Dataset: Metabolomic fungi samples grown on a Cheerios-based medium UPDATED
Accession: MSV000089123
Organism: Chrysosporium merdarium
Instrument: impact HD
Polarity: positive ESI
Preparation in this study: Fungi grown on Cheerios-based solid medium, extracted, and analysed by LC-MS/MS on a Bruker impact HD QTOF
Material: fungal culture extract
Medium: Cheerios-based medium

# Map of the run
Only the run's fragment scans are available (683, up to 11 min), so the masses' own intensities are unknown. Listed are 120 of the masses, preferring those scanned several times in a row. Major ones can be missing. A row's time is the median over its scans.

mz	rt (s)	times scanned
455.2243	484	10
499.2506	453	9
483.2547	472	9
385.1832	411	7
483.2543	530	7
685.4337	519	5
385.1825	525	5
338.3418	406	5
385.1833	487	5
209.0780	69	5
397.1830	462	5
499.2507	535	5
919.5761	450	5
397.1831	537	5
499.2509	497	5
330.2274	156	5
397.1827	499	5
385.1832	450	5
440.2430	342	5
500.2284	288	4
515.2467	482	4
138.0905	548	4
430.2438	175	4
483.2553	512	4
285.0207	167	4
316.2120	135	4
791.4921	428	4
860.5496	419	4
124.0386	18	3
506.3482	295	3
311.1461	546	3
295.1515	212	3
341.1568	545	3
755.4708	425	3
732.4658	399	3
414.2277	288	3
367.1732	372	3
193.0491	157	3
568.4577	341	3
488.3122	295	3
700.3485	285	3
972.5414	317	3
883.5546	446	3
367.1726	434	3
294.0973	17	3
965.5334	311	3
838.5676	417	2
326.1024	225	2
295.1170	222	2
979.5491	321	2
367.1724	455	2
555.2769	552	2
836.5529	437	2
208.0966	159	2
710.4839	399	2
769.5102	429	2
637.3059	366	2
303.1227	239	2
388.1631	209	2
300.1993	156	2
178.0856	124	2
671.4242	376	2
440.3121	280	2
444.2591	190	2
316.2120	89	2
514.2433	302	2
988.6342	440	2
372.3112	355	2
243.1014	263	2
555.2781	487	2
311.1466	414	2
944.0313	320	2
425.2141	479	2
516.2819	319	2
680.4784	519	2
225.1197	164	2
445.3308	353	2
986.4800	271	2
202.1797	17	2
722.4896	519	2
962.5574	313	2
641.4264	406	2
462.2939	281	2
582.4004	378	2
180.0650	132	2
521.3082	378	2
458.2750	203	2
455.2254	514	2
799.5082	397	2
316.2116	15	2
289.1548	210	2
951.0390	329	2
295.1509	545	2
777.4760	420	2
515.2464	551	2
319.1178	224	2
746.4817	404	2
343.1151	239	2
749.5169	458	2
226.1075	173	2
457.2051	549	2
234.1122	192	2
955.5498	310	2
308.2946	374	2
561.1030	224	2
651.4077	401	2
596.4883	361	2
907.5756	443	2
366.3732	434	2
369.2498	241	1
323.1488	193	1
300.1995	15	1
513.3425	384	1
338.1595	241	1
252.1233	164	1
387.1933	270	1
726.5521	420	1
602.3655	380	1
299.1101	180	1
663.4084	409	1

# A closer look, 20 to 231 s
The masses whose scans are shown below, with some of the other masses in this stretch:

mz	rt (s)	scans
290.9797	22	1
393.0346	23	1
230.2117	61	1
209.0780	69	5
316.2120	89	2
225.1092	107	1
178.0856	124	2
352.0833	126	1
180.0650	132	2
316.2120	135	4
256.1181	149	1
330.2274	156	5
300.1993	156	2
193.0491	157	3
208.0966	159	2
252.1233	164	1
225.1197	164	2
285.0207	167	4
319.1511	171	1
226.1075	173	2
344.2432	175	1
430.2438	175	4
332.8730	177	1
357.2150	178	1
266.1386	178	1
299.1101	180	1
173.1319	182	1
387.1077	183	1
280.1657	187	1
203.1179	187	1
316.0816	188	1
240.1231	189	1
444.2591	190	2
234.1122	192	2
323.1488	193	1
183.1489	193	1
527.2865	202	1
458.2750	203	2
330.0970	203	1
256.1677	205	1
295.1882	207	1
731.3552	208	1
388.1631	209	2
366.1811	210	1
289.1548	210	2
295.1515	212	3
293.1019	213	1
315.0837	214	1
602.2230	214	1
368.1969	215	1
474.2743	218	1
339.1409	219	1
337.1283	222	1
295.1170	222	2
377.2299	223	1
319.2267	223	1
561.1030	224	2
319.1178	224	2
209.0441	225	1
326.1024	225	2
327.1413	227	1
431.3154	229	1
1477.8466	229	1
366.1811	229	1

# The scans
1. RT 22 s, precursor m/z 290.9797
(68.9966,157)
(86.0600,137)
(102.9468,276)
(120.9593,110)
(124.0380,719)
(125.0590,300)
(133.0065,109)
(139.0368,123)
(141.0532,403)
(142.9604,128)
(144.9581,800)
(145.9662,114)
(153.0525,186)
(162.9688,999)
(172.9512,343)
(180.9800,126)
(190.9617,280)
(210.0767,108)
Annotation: Low-mass fragments fit 86.0600 C4H8NO+. No formula scored well. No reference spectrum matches.

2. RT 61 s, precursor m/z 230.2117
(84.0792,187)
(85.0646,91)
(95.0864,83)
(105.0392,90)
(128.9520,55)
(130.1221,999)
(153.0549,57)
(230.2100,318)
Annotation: C13H28NO2+; most likely C13H27NO2 as [M+H]+. No structure assigned.
Assigned peaks:
  m/z 85.0646 C5H9O+
  m/z 130.1221 C7H16NO+
  m/z 230.2100 C13H28NO2+ precursor

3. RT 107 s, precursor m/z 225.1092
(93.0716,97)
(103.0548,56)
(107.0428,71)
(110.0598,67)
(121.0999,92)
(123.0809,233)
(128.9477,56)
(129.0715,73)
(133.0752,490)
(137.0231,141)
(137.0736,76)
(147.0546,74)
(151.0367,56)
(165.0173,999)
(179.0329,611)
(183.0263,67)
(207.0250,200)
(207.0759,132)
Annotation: Low-mass fragments fit 133.0752 C8H9N2+, 121.0999 C9H13+. No formula scored well. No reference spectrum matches.

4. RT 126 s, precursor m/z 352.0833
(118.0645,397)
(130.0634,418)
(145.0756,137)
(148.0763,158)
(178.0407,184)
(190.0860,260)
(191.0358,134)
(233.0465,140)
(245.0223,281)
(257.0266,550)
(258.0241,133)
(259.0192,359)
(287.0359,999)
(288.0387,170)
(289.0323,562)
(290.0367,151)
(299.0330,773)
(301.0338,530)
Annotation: Low-mass fragments fit 145.0756 C9H9N2+, 118.0645 C8H8N+. No formula scored well. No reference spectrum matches.

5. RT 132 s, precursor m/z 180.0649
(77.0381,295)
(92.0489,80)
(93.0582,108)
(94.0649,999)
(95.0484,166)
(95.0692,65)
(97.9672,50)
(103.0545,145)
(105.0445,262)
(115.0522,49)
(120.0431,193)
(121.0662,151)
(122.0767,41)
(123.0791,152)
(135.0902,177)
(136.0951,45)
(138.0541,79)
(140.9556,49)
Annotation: [M+H]+ of C9H9NO3, probably 4-Acetamidobenzoic acid, CC(=O)Nc1ccc(C(=O)O)cc1.
Assigned peaks:
  m/z 77.0381 C6H5+ phenyl
  m/z 92.0489 C6H6N+ (loss of C3H4O3)
  m/z 94.0649 C6H8N+ (loss of C3H2O3)
  m/z 95.0484 C6H7O+ (loss of C3H3NO2)
  m/z 103.0545 C8H7+ (loss of CH3NO3)
  m/z 120.0431 C7H6NO+ (loss of C2H4O2)
  m/z 138.0541 C7H8NO2+ (loss of C2H2O)
Ranked candidates for C9H9NO3 [M+H]+:
  4-Acetamidobenzoic acid, CC(=O)Nc1ccc(C(=O)O)cc1: 0.81
  something else: 0.19

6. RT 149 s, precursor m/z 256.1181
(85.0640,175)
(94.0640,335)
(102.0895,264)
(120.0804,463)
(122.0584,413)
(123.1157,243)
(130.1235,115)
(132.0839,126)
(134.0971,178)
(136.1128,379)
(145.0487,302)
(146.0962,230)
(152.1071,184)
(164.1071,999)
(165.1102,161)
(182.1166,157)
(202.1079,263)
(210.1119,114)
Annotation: C12H18NO5+; most likely C12H17NO5 as [M+H]+. No structure assigned.
Assigned peaks:
  m/z 85.0640 C5H9O+
  m/z 94.0640 C6H8N+
  m/z 120.0804 C8H10N+
  m/z 123.1157 C9H15+
  m/z 145.0487 C6H9O4+
  m/z 146.0962 C10H12N+
  m/z 152.1071 C9H14NO+
  m/z 164.1071 C10H14NO+ (loss of C2H4O4)
  m/z 182.1166 C10H16NO2+ (loss of C2H2O3)
  m/z 210.1119 C11H16NO3+ (loss of CH2O2)

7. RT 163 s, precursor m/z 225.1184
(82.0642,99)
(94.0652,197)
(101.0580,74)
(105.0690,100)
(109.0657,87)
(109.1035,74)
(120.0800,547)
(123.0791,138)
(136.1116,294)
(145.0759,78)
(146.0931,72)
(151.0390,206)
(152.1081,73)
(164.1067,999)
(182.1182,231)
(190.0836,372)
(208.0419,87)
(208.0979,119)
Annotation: Low-mass fragments fit 164.1067 C10H14NO+, 136.1116 C9H14N+, 94.0652 C6H8N+, 82.0642 C5H8N+. No formula scored well. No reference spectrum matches.

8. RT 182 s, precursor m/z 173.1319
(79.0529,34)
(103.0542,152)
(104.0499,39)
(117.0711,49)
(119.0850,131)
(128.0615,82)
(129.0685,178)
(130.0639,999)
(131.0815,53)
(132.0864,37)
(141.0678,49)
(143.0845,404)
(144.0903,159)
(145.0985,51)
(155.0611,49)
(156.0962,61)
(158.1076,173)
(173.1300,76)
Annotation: Ion formula probably C13H17+. A better scan would help confirm this. Much of the strong signal is not assigned to this ion.

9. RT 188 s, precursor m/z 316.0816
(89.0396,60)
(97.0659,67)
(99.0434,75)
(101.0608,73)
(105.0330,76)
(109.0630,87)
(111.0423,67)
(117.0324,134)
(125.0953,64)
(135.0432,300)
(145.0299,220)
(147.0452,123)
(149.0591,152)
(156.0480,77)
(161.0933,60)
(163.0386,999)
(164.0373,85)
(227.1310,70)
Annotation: Ion formula probably C16H14NO6+. A better scan would help confirm this.
Assigned peaks:
  m/z 99.0434 C5H7O2+
  m/z 105.0330 C7H5O+
  m/z 117.0324 C8H5O+
  m/z 135.0432 C8H7O2+
  m/z 149.0591 C9H9O2+
  m/z 163.0386 C9H7O3+

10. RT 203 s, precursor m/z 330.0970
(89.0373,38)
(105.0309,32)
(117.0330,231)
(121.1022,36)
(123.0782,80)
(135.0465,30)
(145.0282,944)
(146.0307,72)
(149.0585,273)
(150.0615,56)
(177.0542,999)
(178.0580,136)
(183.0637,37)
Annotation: Composition C17H16NO6+; not identified further.
Assigned peaks:
  m/z 117.0330 C8H5O+
  m/z 145.0282 C9H5O2+
  m/z 149.0585 C9H9O2+
  m/z 177.0542 C10H9O3+

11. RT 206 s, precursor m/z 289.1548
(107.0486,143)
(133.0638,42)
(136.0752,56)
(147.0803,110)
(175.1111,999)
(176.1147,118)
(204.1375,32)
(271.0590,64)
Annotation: C16H21N2O3+; most likely C16H20N2O3 as [M+H]+. No structure assigned.
Assigned peaks:
  m/z 107.0486 C7H7O+
  m/z 133.0638 C9H9O+
  m/z 136.0752 C8H10NO+
  m/z 147.0803 C10H11O+
  m/z 175.1111 C12H15O+

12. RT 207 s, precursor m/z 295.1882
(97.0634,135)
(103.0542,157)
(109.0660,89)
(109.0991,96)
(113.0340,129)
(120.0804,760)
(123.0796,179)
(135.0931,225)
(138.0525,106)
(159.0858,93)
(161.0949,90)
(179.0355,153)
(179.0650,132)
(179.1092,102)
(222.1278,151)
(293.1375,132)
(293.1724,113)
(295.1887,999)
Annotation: Low-mass fragments fit 120.0804 C8H10N+. No formula scored well. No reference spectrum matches.

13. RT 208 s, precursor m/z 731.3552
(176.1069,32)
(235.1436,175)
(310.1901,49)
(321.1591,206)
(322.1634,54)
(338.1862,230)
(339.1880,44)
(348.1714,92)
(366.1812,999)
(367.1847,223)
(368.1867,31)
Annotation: Ion formula probably C42H47N6O6+.
Assigned peaks:
  m/z 235.1436 C13H19N2O2+
  m/z 310.1901 C19H24N3O+
  m/z 321.1591 C20H21N2O2+

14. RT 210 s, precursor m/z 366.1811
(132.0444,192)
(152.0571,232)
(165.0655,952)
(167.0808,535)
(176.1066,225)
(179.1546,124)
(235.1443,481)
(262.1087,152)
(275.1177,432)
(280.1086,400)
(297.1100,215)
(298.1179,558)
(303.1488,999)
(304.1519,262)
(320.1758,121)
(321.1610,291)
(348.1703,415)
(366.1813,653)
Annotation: Tentative: Brevianamide A (C21H23N3O3, [M+H]+), CC1(C)C2CC34CCCN3C(=O)C2(CC12Nc1ccccc1C2=O)NC4=O, or a close isomer.
Assigned peaks:
  m/z 132.0444 C8H6NO+
  m/z 165.0655 C8H9N2O2+
  m/z 167.0808 C8H11N2O2+
  m/z 176.1066 C11H14NO+
  m/z 280.1086 C18H16O3+•
  m/z 297.1100 C16H15N3O3+•
  m/z 298.1179 C16H16N3O3+ (loss of C5H8)
  m/z 303.1488 C20H19N2O+ (loss of CH5NO2)
  m/z 320.1758 C20H22N3O+ (loss of CH2O2)
  m/z 348.1703 C21H22N3O2+ (loss of H2O)
  m/z 366.1813 C21H24N3O3+ precursor

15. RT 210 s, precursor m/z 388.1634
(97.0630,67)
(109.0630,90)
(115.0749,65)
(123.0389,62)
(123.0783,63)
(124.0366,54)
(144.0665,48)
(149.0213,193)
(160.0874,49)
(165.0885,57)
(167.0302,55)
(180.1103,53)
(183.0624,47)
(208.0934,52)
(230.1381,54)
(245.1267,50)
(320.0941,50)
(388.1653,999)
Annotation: Comes out with scan 14, and together they fit one molecule, C21H23N3O3, as [M+H]+ there and [M+Na]+ here. Going by this scan only: Low-mass fragments fit 115.0749 C6H11O2+. No formula scored well. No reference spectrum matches.

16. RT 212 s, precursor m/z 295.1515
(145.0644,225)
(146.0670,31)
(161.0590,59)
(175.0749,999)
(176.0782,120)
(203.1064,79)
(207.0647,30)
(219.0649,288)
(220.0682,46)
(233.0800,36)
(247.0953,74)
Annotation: Ion formula probably C16H23O5+.
Assigned peaks:
  m/z 145.0644 C10H9O+
  m/z 161.0590 C10H9O2+
  m/z 175.0749 C11H11O2+
  m/z 203.1064 C13H15O2+ (loss of C3H8O3)
  m/z 247.0953 C14H15O4+

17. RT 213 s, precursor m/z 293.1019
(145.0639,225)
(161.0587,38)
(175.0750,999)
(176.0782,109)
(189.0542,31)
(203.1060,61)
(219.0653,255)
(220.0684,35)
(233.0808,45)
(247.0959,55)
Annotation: C15H17O6+; most likely C15H16O6 as [M+H]+. No structure assigned.
Assigned peaks:
  m/z 145.0639 C10H9O+
  m/z 175.0750 C11H11O2+
  m/z 203.1060 C13H15O2+ (loss of C2H2O4)
  m/z 219.0653 C12H11O4+ (loss of C3H6O2)
  m/z 233.0808 C13H13O4+ (loss of C2H4O2)
  m/z 247.0959 C14H15O4+ (loss of CH2O2)
Ranked candidates for C15H16O6 [M+H]+:
  COc1c(C)c2c(c(O)c1CC=C(C)C(=O)O)C(=O)OC2: 0.16
  COc1c(C)c2c(c3c1CC(C(C)C(=O)O)O3)C(=O)OC2 (in silico): 0.12
  something else: 0.72

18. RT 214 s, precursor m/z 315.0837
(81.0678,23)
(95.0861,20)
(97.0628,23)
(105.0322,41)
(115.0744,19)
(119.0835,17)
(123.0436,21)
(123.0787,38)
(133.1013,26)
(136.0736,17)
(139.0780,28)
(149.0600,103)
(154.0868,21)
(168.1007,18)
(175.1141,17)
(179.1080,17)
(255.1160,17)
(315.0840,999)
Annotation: Elutes with scan 17, and the two masses fit one molecule, C15H16O6, as [M+H]+ there and [M+Na]+ here. So this ion is probably C15H16NaO6+.

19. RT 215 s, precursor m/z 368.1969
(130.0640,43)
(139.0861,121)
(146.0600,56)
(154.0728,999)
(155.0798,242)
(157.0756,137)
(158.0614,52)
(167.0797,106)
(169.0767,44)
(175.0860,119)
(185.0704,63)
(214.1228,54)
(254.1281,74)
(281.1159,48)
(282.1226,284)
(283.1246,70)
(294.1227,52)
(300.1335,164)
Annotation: Composition C21H26N3O3+; not identified further.
Assigned peaks:
  m/z 130.0640 C9H8N+
  m/z 139.0861 C7H11N2O+
  m/z 146.0600 C9H8NO+
  m/z 154.0728 C7H10N2O2+•
  m/z 157.0756 C10H9N2+
  m/z 175.0860 C10H11N2O+
  m/z 185.0704 C11H9N2O+
  m/z 254.1281 C15H16N3O+
  m/z 281.1159 C18H17O3+ (loss of C3H9N3)
  m/z 282.1226 C16H16N3O2+ (loss of C5H10O)
  m/z 294.1227 C17H16N3O2+ (loss of C4H10O)
  m/z 300.1335 C16H18N3O3+ (loss of C5H8)

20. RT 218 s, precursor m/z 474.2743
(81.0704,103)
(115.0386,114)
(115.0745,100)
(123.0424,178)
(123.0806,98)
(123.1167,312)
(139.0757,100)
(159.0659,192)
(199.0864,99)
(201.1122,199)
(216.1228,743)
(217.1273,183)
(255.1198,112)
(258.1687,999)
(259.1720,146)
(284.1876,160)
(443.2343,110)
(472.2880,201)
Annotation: Low-mass fragments fit 159.0659 C8H7N4+, 123.1167 C9H15+, 115.0386 C5H7O3+. No formula scored well. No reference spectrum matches.

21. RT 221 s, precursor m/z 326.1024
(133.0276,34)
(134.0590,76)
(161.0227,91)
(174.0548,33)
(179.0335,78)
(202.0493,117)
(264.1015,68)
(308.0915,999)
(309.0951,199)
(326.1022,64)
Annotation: C18H16NO5+; most likely C18H15NO5 as [M+H]+. No structure assigned.
Assigned peaks:
  m/z 134.0590 C8H8NO+
  m/z 161.0227 C9H5O3+
  m/z 179.0335 C9H7O4+
  m/z 202.0493 C11H8NO3+
  m/z 264.1015 C17H14NO2+ (loss of CH2O3)
  m/z 308.0915 C18H14NO4+ (loss of H2O)
  m/z 326.1022 C18H16NO5+ precursor

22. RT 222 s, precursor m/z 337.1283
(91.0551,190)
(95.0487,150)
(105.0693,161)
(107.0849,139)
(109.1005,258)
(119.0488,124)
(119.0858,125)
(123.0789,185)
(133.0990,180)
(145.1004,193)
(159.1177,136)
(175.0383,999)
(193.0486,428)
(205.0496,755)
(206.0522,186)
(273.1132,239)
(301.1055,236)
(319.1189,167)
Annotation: C17H21O7+; most likely C17H20O7 as [M+H]+. No structure assigned.
Assigned peaks:
  m/z 95.0487 C6H7O+
  m/z 105.0693 C8H9+
  m/z 107.0849 C8H11+
  m/z 109.1005 C8H13+
  m/z 119.0488 C8H7O+
  m/z 119.0858 C9H11+
  m/z 145.1004 C11H13+
  m/z 175.0383 C10H7O3+
  m/z 193.0486 C10H9O4+
  m/z 205.0496 C11H9O4+
  m/z 301.1055 C17H17O5+ (loss of 2 H2O)

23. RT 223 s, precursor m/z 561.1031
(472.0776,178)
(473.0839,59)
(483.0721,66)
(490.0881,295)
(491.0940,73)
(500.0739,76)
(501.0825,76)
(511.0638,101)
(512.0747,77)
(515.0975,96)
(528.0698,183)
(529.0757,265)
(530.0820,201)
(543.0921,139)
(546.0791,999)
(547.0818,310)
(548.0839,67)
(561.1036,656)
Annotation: C29H21O12+; most likely C29H20O12 as [M+H]+. No structure assigned.
Assigned peaks:
  m/z 472.0776 C26H16O9+•
  m/z 490.0881 C26H18O10+•
  m/z 511.0638 C28H15O10+
  m/z 529.0757 C28H17O11+ (loss of CH4O)
  m/z 530.0820 C28H18O11+•
  m/z 543.0921 C29H19O11+ (loss of H2O)
  m/z 546.0791 C28H18O12+•
  m/z 561.1036 C29H21O12+ precursor

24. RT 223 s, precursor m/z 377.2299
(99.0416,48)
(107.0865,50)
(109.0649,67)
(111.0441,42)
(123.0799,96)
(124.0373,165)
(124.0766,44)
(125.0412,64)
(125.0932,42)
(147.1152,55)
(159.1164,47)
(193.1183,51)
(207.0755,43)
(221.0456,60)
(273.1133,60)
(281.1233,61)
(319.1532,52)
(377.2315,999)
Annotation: Low-mass fragments fit 159.1164 C12H15+, 111.0441 C6H7O2+, 109.0649 C7H9O+. No formula scored well. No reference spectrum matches.

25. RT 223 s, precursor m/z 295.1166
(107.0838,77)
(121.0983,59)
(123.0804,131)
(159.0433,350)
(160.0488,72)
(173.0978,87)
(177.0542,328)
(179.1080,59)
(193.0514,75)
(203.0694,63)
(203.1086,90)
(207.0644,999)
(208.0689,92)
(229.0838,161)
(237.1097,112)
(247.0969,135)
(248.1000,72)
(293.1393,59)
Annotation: C15H19O6+; most likely C15H18O6 as [M+H]+. No structure assigned.
Assigned peaks:
  m/z 159.0433 C10H7O2+
  m/z 177.0542 C10H9O3+
  m/z 203.0694 C12H11O3+ (loss of C3H8O3)
  m/z 207.0644 C11H11O4+ (loss of C4H8O2)
Ranked candidates for C15H18O6 [M+H]+:
  COc1c(C)c2c(c(O)c1CCC(C)C(=O)O)C(=O)OC2: 0.22
  COc1c(CCC(C)C(=O)O)c(O)c(C)c2c1C(=O)OC2: 0.13
  something else: 0.65

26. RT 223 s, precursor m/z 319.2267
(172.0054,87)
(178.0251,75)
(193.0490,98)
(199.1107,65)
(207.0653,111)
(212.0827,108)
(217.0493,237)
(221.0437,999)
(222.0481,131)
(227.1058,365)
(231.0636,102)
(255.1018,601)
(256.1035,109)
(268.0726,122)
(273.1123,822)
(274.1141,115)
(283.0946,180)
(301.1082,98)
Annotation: Ion formula probably C20H31O3+. Much of the strong signal is not assigned to this ion.

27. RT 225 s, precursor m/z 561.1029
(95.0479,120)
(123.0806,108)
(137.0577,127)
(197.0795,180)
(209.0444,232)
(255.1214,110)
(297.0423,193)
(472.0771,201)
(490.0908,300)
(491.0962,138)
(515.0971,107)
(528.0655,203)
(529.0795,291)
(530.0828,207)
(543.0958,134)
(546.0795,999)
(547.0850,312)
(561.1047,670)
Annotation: Neutral losses: CH2O2 to 515.0971. No formula scored well. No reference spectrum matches.

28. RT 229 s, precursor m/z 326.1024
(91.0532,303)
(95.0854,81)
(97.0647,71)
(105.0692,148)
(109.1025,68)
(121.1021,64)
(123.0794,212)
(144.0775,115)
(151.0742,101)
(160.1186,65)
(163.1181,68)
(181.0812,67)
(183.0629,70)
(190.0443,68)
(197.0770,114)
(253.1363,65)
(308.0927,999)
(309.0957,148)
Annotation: Composition C18H16NO5+; not identified further. A better scan would help confirm this.

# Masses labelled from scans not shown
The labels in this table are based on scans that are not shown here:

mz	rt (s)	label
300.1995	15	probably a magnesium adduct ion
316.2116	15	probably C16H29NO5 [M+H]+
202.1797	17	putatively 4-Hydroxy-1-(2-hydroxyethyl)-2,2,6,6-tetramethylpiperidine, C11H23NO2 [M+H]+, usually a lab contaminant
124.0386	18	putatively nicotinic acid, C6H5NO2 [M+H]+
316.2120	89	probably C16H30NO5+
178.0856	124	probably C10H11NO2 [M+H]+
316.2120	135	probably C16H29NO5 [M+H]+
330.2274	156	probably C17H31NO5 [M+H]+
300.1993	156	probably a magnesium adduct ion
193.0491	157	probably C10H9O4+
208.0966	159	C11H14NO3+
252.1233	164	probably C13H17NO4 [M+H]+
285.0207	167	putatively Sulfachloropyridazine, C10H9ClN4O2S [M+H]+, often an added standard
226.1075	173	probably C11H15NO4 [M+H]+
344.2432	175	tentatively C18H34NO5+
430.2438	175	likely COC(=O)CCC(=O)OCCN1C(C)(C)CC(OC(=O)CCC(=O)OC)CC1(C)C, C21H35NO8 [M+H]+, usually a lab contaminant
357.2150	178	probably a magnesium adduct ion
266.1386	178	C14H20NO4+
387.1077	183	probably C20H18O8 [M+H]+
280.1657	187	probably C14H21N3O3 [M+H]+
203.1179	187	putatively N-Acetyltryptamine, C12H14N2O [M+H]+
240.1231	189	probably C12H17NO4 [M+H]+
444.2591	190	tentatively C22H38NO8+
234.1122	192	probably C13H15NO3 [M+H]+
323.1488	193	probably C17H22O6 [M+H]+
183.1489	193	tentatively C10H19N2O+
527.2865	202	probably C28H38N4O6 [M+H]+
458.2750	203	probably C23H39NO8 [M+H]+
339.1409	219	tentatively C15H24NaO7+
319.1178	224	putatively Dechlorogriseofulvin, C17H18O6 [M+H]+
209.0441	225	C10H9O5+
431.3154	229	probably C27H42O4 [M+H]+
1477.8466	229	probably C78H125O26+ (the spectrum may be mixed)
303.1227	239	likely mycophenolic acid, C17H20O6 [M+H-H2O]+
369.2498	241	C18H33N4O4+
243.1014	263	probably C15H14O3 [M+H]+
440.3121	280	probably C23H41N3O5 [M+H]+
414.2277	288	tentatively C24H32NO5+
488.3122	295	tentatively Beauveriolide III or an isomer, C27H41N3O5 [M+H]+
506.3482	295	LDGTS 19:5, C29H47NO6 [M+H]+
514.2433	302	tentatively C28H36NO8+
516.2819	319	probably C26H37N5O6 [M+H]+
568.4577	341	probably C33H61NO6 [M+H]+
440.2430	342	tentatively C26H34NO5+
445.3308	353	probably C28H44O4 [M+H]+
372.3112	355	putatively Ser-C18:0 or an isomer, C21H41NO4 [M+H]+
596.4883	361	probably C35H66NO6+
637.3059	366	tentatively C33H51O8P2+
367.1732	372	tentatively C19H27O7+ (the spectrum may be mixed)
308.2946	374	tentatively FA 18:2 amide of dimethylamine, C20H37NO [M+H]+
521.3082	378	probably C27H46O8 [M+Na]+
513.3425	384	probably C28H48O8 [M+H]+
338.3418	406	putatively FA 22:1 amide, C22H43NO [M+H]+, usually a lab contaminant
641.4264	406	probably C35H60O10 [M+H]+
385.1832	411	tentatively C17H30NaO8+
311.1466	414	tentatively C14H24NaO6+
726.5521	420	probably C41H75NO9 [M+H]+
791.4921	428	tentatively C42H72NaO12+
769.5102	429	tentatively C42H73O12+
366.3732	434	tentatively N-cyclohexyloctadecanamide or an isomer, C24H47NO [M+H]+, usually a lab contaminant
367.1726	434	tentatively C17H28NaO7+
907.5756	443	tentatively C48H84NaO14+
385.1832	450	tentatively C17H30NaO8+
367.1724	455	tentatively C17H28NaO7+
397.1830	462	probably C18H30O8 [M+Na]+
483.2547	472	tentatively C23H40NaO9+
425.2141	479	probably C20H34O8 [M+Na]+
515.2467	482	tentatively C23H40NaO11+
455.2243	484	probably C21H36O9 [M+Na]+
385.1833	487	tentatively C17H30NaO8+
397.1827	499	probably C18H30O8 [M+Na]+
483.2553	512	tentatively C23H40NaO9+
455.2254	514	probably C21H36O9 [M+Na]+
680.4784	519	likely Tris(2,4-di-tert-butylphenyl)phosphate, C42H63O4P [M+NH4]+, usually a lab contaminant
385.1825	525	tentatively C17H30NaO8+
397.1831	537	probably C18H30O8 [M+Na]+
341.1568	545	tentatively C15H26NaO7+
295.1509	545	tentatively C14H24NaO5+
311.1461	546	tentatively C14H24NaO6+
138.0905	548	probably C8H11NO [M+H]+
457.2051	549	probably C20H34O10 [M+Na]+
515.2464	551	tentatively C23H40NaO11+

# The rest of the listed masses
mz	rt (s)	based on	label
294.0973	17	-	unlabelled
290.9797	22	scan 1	unlabelled
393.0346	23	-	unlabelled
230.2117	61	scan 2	probably C13H27NO2 [M+H]+
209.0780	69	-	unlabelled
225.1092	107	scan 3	unlabelled
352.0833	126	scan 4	unlabelled
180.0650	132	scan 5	likely 4-Acetamidobenzoic acid, C9H9NO3 [M+H]+
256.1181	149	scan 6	probably C12H17NO5 [M+H]+
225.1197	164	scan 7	unlabelled
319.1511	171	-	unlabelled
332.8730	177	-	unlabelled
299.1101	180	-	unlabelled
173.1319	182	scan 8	tentatively C13H17+ (the spectrum may be mixed)
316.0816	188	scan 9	tentatively C16H14NO6+
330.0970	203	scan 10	C17H16NO6+
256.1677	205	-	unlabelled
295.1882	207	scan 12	unlabelled
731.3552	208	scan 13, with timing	probably [2M+H]+ of the molecule that gives 366.1811 (tentatively Brevianamide A or an isomer)
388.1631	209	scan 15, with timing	probably [M+Na]+ of the molecule that gives 366.1811 (tentatively Brevianamide A or an isomer)
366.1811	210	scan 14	tentatively Brevianamide A or an isomer, C21H23N3O3 [M+H]+
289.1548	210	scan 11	probably C16H20N2O3 [M+H]+
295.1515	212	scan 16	tentatively C16H23O5+
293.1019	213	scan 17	probably C15H16O6 [M+H]+
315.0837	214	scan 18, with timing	probably [M+Na]+ of the molecule that gives 293.1019 (C15H16O6)
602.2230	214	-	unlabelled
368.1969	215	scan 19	C21H26N3O3+
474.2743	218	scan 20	unlabelled
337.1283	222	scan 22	probably C17H20O7 [M+H]+
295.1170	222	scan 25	probably C15H18O6 [M+H]+
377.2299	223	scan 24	unlabelled
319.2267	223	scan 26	tentatively C20H31O3+ (the spectrum may be mixed)
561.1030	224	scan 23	probably C29H20O12 [M+H]+
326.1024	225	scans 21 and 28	probably C18H15NO5 [M+H]+
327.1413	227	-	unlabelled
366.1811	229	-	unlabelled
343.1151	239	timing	probably [M+Na]+ of the molecule that gives 303.1227 (likely mycophenolic acid)
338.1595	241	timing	probably [M+NH4]+ of the molecule that gives 303.1227 (likely mycophenolic acid)
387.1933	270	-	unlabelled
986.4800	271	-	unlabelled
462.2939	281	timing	probably [M+Na]+ of the molecule that gives 440.3121 (C23H41N3O5)
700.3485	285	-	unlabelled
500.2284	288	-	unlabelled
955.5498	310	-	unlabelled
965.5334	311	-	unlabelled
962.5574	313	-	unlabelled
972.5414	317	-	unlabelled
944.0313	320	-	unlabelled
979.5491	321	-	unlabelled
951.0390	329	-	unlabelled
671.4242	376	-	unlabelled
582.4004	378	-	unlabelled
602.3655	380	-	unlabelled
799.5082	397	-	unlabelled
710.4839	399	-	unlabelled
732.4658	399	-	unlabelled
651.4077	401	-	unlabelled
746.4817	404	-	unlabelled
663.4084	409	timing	probably [M+Na]+ of the molecule that gives 641.4264 (C35H60O10)
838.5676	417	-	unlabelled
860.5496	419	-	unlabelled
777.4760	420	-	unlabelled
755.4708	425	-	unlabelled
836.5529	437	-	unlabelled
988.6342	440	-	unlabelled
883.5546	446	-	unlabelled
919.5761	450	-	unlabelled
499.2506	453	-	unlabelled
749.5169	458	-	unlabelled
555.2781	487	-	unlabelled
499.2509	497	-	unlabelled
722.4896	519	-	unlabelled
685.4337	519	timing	probably [M+Na]+ of the molecule that gives 680.4784 (likely Tris(2,4-di-tert-butylphenyl)phosphate), usually a lab contaminant
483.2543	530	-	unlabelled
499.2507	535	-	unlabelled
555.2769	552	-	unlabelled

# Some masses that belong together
- At 210 s, 3 masses probably come from one molecule, tentatively Brevianamide A or an isomer (C21H23N3O3): 366.1811 [M+H]+, 388.1631 [M+Na]+ and 731.3552 [2M+H]+.
- At 213 s, 2 masses probably come from one molecule, C15H16O6: 293.1019 [M+H]+ and 315.0837 [M+Na]+.
- At 239 s, 3 masses probably come from one molecule, likely mycophenolic acid (C17H20O6): 303.1227 [M+H-H2O]+, 343.1151 [M+Na]+ and 338.1595 [M+NH4]+.
- At 280 s, 2 masses probably come from one molecule, C23H41N3O5: 440.3121 [M+H]+ and 462.2939 [M+Na]+.
- At 406 s, 2 masses probably come from one molecule, C35H60O10: 641.4264 [M+H]+ and 663.4084 [M+Na]+.
- At 519 s, 2 masses probably come from one molecule, likely Tris(2,4-di-tert-butylphenyl)phosphate (C42H63O4P), usually a lab contaminant: 680.4784 [M+NH4]+ and 685.4337 [M+Na]+.